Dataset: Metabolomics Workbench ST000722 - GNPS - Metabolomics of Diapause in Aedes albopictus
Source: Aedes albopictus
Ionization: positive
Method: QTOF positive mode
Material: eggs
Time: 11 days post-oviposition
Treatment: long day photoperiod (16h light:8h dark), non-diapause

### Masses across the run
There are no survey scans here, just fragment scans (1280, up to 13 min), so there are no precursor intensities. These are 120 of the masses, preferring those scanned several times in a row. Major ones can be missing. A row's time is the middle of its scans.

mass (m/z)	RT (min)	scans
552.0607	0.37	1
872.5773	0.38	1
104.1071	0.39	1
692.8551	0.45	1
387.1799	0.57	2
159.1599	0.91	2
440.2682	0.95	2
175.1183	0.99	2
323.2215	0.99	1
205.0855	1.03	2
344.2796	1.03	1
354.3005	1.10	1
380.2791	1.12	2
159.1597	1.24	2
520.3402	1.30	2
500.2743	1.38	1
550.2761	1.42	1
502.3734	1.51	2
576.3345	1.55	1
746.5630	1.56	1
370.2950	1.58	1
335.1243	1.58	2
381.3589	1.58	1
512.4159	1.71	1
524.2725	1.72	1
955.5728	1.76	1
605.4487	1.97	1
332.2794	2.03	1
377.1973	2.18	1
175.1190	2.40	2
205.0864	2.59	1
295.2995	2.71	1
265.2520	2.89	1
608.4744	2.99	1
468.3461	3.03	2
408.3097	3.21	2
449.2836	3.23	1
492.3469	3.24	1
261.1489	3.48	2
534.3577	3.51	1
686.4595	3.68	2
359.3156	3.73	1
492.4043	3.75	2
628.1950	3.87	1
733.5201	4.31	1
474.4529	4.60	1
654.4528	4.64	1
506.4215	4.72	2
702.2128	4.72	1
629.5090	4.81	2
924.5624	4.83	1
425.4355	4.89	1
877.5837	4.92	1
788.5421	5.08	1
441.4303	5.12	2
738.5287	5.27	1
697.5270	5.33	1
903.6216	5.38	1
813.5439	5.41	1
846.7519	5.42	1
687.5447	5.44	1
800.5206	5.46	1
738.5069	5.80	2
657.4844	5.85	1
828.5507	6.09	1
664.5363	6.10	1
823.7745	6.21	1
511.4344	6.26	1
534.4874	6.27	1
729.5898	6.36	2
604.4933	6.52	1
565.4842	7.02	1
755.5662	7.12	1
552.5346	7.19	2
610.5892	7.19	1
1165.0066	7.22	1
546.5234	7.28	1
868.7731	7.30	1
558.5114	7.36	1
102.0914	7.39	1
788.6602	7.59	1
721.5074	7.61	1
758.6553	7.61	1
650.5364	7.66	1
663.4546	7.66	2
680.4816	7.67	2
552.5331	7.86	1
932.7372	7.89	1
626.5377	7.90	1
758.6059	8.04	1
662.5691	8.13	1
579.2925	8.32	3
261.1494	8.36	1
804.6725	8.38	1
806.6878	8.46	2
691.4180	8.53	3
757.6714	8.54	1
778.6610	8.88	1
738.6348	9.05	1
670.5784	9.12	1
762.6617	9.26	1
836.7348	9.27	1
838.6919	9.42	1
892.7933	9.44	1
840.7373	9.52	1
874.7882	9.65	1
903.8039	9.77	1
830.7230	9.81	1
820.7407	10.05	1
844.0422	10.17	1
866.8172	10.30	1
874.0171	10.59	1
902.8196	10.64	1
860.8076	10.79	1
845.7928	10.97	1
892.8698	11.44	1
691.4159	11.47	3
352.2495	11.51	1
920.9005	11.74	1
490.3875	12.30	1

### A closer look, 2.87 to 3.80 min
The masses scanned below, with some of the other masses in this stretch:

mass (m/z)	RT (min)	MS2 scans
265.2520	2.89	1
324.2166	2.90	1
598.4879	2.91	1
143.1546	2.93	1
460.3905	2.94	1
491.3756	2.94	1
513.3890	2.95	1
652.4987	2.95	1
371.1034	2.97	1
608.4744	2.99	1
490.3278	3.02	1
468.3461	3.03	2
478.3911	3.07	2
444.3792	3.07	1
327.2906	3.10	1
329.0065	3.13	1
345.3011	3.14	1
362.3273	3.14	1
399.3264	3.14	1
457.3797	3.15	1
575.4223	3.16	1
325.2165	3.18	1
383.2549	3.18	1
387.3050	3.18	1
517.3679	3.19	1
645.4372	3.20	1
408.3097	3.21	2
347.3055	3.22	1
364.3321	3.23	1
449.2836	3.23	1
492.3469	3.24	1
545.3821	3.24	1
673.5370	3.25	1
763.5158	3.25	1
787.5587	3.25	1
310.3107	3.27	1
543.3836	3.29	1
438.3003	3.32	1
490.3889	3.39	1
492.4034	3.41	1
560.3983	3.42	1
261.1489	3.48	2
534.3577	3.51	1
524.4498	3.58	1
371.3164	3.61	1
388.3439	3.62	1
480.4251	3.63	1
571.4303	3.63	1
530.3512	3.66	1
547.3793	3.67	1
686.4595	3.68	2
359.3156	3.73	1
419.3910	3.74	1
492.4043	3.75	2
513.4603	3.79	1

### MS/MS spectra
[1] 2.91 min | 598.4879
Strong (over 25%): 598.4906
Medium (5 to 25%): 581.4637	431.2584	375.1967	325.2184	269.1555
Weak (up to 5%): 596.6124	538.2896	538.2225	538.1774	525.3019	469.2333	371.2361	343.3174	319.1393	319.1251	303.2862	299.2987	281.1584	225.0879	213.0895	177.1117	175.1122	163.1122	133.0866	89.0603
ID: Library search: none. Formula: undetermined. Losses from the precursor: NH3 to 581.4637. Small ions: 163.1122 C11H15O+, 133.0866 C6H13O3+, 89.0603 C4H9O2+.

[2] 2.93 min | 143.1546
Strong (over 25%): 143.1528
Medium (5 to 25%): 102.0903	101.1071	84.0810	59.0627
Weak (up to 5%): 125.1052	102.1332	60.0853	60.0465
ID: Ion C8H19N2+, likely [M+H]+ of C8H18N2; structure open.

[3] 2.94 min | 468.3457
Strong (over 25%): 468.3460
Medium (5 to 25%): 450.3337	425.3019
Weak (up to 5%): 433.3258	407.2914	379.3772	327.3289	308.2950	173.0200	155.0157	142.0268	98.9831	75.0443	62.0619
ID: Probably LPE O-18:0, C23H50NO6P, as [M+H]+.
Peak formulas, by exact mass:
- m/z 75.0443 C3H7O2+
- m/z 98.9831 H4O4P+
- m/z 142.0268 C2H9NO4P+
- m/z 173.0200 C3H10O6P+
- m/z 308.2950 C20H38NO+
- m/z 407.2914 C21H44O5P+ (C2H7NO lost)
- m/z 425.3019 C21H46O6P+ (C2H5N lost)
- m/z 450.3337 C23H49NO5P+ (H2O lost)
- m/z 468.3460 C23H51NO6P+ precursor

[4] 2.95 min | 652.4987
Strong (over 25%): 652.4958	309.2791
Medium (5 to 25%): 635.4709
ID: Ion C34H70NO10+, likely [M+NH4]+ of C34H66O10; structure open.
Peak formulas, by exact mass:
- m/z 309.2791 C20H37O2+
- m/z 635.4709 C34H67O10+ (NH3 lost)
- m/z 652.4958 C34H70NO10+ precursor
Candidates for C34H66O10 [M+NH4]+, with the chance of each:
- 0.46 CCCCCCCCC=CCCCCCCCC(=O)OCCOCCOCCOCCOCCOCCOCCOCCO
- 0.54 not listed

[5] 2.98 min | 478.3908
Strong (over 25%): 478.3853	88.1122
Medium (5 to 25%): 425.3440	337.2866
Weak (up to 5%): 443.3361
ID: Composition C29H52NO4+; not identified further. This scan alone may not settle the call.
Peak formulas, by exact mass:
- m/z 88.1122 C5H14N+
- m/z 425.3440 C29H45O2+ (2 H2O + NH3 lost)
- m/z 478.3853 C29H52NO4+ precursor

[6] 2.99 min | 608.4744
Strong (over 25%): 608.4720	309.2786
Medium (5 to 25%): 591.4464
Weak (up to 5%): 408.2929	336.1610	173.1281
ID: Ion C32H66NO9+, likely [M+NH4]+ of C32H62O9; structure open. Class: Fatty Acyls.
Peak formulas, by exact mass:
- m/z 309.2786 C20H37O2+
- m/z 408.2929 C20H42NO7+
- m/z 591.4464 C32H63O9+ (NH3 lost)
- m/z 608.4720 C32H66NO9+ precursor
Candidates for C32H62O9 [M+NH4]+, with the chance of each:
- 0.16 CCCCCCCCC=CCCCCCCCC(=O)OCCOCCOCCOCCOCCOCCOCCO (in silico)
- 0.84 not listed

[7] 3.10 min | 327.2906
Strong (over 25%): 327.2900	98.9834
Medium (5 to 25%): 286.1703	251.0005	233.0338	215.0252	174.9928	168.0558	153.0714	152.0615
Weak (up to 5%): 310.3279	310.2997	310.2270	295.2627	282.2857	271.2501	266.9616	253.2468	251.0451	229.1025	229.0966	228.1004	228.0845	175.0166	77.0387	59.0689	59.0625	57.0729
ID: Best ion formula, uncertain: C20H39O3+. Another ion of the same compound would help confirm this.

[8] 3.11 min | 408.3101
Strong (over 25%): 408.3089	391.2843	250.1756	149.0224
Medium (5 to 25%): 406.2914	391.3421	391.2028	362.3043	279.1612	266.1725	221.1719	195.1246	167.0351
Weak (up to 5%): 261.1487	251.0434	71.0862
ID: Ion C24H42NO4+, likely [M+NH4]+ of C24H38O4; structure open.
Peak formulas, by exact mass:
- m/z 71.0862 C5H11+
- m/z 149.0224 C8H5O3+
- m/z 167.0351 C8H7O4+
- m/z 195.1246 C11H17NO2+•
- m/z 362.3043 C23H40NO2+ (CH2O2 lost)
- m/z 391.2843 C24H39O4+ (NH3 lost)
- m/z 408.3089 C24H42NO4+ precursor

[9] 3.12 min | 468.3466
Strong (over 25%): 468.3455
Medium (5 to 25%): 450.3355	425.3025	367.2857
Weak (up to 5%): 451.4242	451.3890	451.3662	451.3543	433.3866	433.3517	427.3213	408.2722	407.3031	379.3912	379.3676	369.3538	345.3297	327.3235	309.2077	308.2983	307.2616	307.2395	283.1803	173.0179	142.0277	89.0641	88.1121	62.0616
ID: Tentatively the lipid LPE O-18:0 (C23H50NO6P, [M+H]+). This scan alone may not settle the call.
Peak formulas, by exact mass:
- m/z 88.1121 C5H14N+
- m/z 307.2395 C16H36O3P+
- m/z 307.2616 C20H35O2+
- m/z 327.3235 C21H43O2+
- m/z 425.3025 C21H46O6P+ (C2H5N lost)
- m/z 427.3213 C21H48O6P+ (C2H3N lost)
- m/z 450.3355 C23H49NO5P+ (H2O lost)
- m/z 468.3455 C23H51NO6P+ precursor

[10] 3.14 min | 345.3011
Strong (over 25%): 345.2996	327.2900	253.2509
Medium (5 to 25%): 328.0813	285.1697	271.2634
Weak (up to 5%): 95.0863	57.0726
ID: Composition C20H41O4+; not identified further. Class: Glycerolipids.
Peak formulas, by exact mass:
- m/z 95.0863 C7H11+
- m/z 253.2509 C17H33O+ (C3H8O3 lost)
- m/z 271.2634 C17H35O2+ (C3H6O2 lost)
- m/z 327.2900 C20H39O3+ (H2O lost)
- m/z 345.2996 C20H41O4+ precursor

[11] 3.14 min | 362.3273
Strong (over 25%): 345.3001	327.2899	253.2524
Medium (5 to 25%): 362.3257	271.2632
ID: Probably MG 17:0, C20H40O4, as [M+NH4]+.
Peak formulas, by exact mass:
- m/z 253.2524 C17H33O+
- m/z 271.2632 C17H35O2+ (C3H9NO2 lost)
- m/z 327.2899 C20H39O3+ (H2O + NH3 lost)
- m/z 345.3001 C20H41O4+ (NH3 lost)
- m/z 362.3257 C20H44NO4+ precursor

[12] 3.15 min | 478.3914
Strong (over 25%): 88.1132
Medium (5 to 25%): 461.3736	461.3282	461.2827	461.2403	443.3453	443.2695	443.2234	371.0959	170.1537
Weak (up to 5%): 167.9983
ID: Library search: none. Ranked ion formulas (unconfirmed): C29H52NO4+ 0.18. Small ions: 88.1132 C5H14N+.

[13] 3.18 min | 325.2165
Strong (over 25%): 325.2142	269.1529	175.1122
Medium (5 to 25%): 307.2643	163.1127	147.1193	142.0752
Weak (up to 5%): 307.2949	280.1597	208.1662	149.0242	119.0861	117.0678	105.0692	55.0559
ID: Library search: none. Ranked ion formulas (unconfirmed): C22H29O2+ 0.72; C14H33N2O4S+ 0.19. The first would be C22H28O2 as [M+H]+. Under C22H29O2+: peaks explained: 269.1529 C18H21O2+, 175.1122 C12H15O+, 163.1127 C11H15O+, 119.0861 C9H11+, 105.0692 C8H9+. Losses from the precursor: C4H8 to 269.1529.

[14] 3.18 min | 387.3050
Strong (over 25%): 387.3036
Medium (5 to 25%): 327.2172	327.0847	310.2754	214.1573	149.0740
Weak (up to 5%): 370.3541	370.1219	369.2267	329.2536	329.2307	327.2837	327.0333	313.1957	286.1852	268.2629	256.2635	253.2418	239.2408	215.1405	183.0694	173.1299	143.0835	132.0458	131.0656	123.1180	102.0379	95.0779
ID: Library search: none. Formula: undetermined. Losses from the precursor: C2H4O2 to 327.2837.

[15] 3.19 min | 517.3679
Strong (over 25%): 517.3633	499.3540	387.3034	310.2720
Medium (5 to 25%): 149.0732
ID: Ion C27H53N2O5S+, likely [M+H]+ of C27H52N2O5S; structure open.
Peak formulas, by exact mass:
- m/z 149.0732 C5H13N2OS+
- m/z 310.2720 C19H36NO2+
- m/z 499.3540 C27H51N2O4S+ (H2O lost)
- m/z 517.3633 C27H53N2O5S+ precursor
Candidates for C27H52N2O5S [M+H]+, with the chance of each:
- 0.17 CCCCCCCCCCCCCCCC(=O)SCCNC(=O)CCNC(=O)C(O)C(C)(C)CO (in silico)
- 0.83 not listed

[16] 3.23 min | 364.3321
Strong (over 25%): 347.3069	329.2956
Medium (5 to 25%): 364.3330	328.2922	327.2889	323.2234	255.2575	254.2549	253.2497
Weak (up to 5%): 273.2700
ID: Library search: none. Ranked ion formulas (unconfirmed): C22H42N3O+ 0.95. The first would be C22H41N3O as [M+H]+. Under C22H42N3O+: assigned product ions: 347.3069 C22H39N2O+, 329.2956 C22H37N2+. Losses from the precursor: NH3 to 347.3069, H2O + NH3 to 329.2956.

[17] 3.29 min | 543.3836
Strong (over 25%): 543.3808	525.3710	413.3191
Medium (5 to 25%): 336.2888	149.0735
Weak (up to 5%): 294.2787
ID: Ion C29H55N2O5S+, likely [M+H]+ of C29H54N2O5S; structure open. Class: Fatty Acyls.
Peak formulas, by exact mass:
- m/z 149.0735 C5H13N2OS+
- m/z 294.2787 C19H36NO+
- m/z 336.2888 C21H38NO2+
- m/z 525.3710 C29H53N2O4S+ (H2O lost)
- m/z 543.3808 C29H55N2O5S+ precursor
Candidates for C29H54N2O5S [M+H]+, with the chance of each:
- 0.17 CCCCCCCCC=CCCCCCCCC(=O)SCCNC(=O)CCNC(=O)C(O)C(C)(C)CO (in silico)
- 0.83 not listed

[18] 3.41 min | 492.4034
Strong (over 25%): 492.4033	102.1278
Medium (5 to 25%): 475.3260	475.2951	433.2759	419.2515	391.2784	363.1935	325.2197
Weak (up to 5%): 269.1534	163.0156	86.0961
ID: Best ion formula, uncertain: C30H54NO4+. This scan alone may not settle the call.
Peak formulas, by exact mass:
- m/z 86.0961 C5H12N+
- m/z 102.1278 C6H16N+
- m/z 269.1534 C18H21O2+
- m/z 492.4033 C30H54NO4+ precursor

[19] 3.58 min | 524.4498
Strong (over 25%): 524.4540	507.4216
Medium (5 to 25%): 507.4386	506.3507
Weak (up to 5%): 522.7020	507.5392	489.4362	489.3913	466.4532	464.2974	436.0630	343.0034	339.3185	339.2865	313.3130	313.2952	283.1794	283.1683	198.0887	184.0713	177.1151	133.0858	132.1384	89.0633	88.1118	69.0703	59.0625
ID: Composition C28H62NO7+; not identified further. This scan alone may not settle the call.

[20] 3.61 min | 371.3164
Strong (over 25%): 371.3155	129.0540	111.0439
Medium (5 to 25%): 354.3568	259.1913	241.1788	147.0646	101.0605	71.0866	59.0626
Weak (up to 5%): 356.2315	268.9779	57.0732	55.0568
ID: Ion C22H43O4+, likely [M+H]+ of C22H42O4; structure open.
Peak formulas, by exact mass:
- m/z 71.0866 C5H11+
- m/z 101.0605 C5H9O2+
- m/z 111.0439 C6H7O2+
- m/z 129.0540 C6H9O3+
- m/z 147.0646 C6H11O4+
- m/z 241.1788 C14H25O3+
- m/z 259.1913 C14H27O4+
- m/z 371.3155 C22H43O4+ precursor

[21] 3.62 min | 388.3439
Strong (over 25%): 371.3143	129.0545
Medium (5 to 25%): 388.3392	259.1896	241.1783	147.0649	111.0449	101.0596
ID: Comes out with scan 20, and together they fit one molecule, C22H42O4, as [M+H]+ there and [M+NH4]+ here. Likely Di(2-ethylhexyl) adipate, CCCCC(CC)COC(=O)CCCCC(=O)OCC(CC)CCCC (C22H42O4, [M+NH4]+).
Peak formulas, by exact mass:
- m/z 101.0596 C5H9O2+
- m/z 111.0449 C6H7O2+
- m/z 129.0545 C6H9O3+
- m/z 147.0649 C6H11O4+
- m/z 259.1896 C14H27O4+
- m/z 371.3143 C22H43O4+ (NH3 lost)
- m/z 388.3392 C22H46NO4+ precursor
Candidates for C22H42O4 [M+NH4]+, with the chance of each:
- 0.85 Di(2-ethylhexyl) adipate, CCCCC(CC)COC(=O)CCCCC(=O)OCC(CC)CCCC
- 0.07 Dioctyl adipate, CCCCCCCCOC(=O)CCCCC(=O)OCCCCCCCC
- 0.08 not listed

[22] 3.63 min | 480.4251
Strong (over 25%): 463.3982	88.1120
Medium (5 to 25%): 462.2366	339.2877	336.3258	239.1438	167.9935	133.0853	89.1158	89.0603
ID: Best ion formula, uncertain: C26H58NO6+.
Peak formulas, by exact mass:
- m/z 463.3982 C26H55O6+ (NH3 lost)

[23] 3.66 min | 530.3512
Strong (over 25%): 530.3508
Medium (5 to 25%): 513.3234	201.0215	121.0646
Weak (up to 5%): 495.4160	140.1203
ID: Ion C28H52NO6S+, likely [M+NH4]+ of C28H48O6S; structure open.
Peak formulas, by exact mass:
- m/z 121.0646 C8H9O+
- m/z 201.0215 C8H9O4S+
- m/z 513.3234 C28H49O6S+ (NH3 lost)
- m/z 530.3508 C28H52NO6S+ precursor
Candidates for C28H48O6S [M+NH4]+, with the chance of each:
- 0.21 CCCCCCCCCCCCCCCCCCCC(=O)OCCc1ccc(OS(=O)(=O)O)cc1 (in silico)
- 0.79 not listed

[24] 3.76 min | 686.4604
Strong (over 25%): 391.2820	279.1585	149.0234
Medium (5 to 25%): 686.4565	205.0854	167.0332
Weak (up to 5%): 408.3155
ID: Best ion formula, uncertain: C40H64NO8+. Another ion of the same compound would help confirm this.
Peak formulas, by exact mass:
- m/z 149.0234 C8H5O3+
- m/z 167.0332 C8H7O4+
- m/z 205.0854 C12H13O3+
- m/z 279.1585 C16H23O4+
- m/z 391.2820 C24H39O4+
- m/z 686.4565 C40H64NO8+ precursor

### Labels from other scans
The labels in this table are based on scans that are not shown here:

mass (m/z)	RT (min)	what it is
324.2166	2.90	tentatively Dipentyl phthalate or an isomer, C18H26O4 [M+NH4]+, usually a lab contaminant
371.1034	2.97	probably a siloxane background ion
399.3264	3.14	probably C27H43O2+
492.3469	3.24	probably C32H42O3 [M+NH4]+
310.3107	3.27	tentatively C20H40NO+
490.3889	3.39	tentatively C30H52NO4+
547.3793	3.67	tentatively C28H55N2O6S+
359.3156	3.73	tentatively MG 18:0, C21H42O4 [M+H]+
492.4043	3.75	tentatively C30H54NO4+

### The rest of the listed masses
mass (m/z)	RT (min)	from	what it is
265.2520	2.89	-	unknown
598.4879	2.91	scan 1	unknown
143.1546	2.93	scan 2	probably C8H18N2 [M+H]+
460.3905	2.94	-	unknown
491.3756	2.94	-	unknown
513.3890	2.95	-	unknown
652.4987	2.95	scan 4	probably C34H66O10 [M+NH4]+
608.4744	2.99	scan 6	probably C32H62O9 [M+NH4]+
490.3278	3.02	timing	probably [M+Na]+ of the molecule that gives 468.3461 (likely LPE O-18:0)
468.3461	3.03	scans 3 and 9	likely LPE O-18:0, C23H50NO6P [M+H]+
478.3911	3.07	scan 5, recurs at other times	probably C29H52NO4+ (perhaps background, or a peak's tail)
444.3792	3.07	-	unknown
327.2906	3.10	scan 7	tentatively C20H39O3+
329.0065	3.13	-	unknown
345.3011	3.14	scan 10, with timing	probably [M+H]+ of the molecule that gives 362.3273 (likely MG 17:0)
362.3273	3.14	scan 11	likely MG 17:0, C20H40O4 [M+NH4]+
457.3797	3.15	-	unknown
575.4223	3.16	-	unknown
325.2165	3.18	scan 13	unknown
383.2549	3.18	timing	probably [M+K]+ of the molecule that gives 362.3273 (likely MG 17:0)
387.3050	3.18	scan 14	unknown
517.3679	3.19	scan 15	probably C27H52N2O5S [M+H]+
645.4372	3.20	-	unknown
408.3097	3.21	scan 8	probably C24H38O4 [M+NH4]+
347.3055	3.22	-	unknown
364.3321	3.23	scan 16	unknown
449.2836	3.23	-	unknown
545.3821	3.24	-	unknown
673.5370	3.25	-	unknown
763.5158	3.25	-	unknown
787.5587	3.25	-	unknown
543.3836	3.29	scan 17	probably C29H54N2O5S [M+H]+
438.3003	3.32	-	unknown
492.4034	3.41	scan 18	tentatively C30H54NO4+
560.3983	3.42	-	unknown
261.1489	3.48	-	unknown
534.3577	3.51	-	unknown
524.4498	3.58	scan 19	probably C28H62NO7+
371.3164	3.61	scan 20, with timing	probably [M+H]+ of the molecule that gives 388.3439 (likely Di(2-ethylhexyl) adipate), usually a lab contaminant
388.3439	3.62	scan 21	likely Di(2-ethylhexyl) adipate, C22H42O4 [M+NH4]+, usually a lab contaminant
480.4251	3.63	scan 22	tentatively C26H58NO6+
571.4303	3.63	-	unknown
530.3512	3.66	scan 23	probably C28H48O6S [M+NH4]+
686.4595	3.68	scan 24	tentatively C40H64NO8+
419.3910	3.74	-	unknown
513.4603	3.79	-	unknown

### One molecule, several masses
- At 3.03 min, 2 masses probably come from one molecule, likely LPE O-18:0 (C23H50NO6P): 468.3461 [M+H]+ and 490.3278 [M+Na]+.
- At 3.14 min, 3 masses probably come from one molecule, likely MG 17:0 (C20H40O4): 362.3273 [M+NH4]+, 345.3011 [M+H]+ and 383.2549 [M+K]+.
- At 3.62 min, 2 masses probably come from one molecule, likely Di(2-ethylhexyl) adipate (C22H42O4), usually a lab contaminant: 388.3439 [M+NH4]+ and 371.3164 [M+H]+.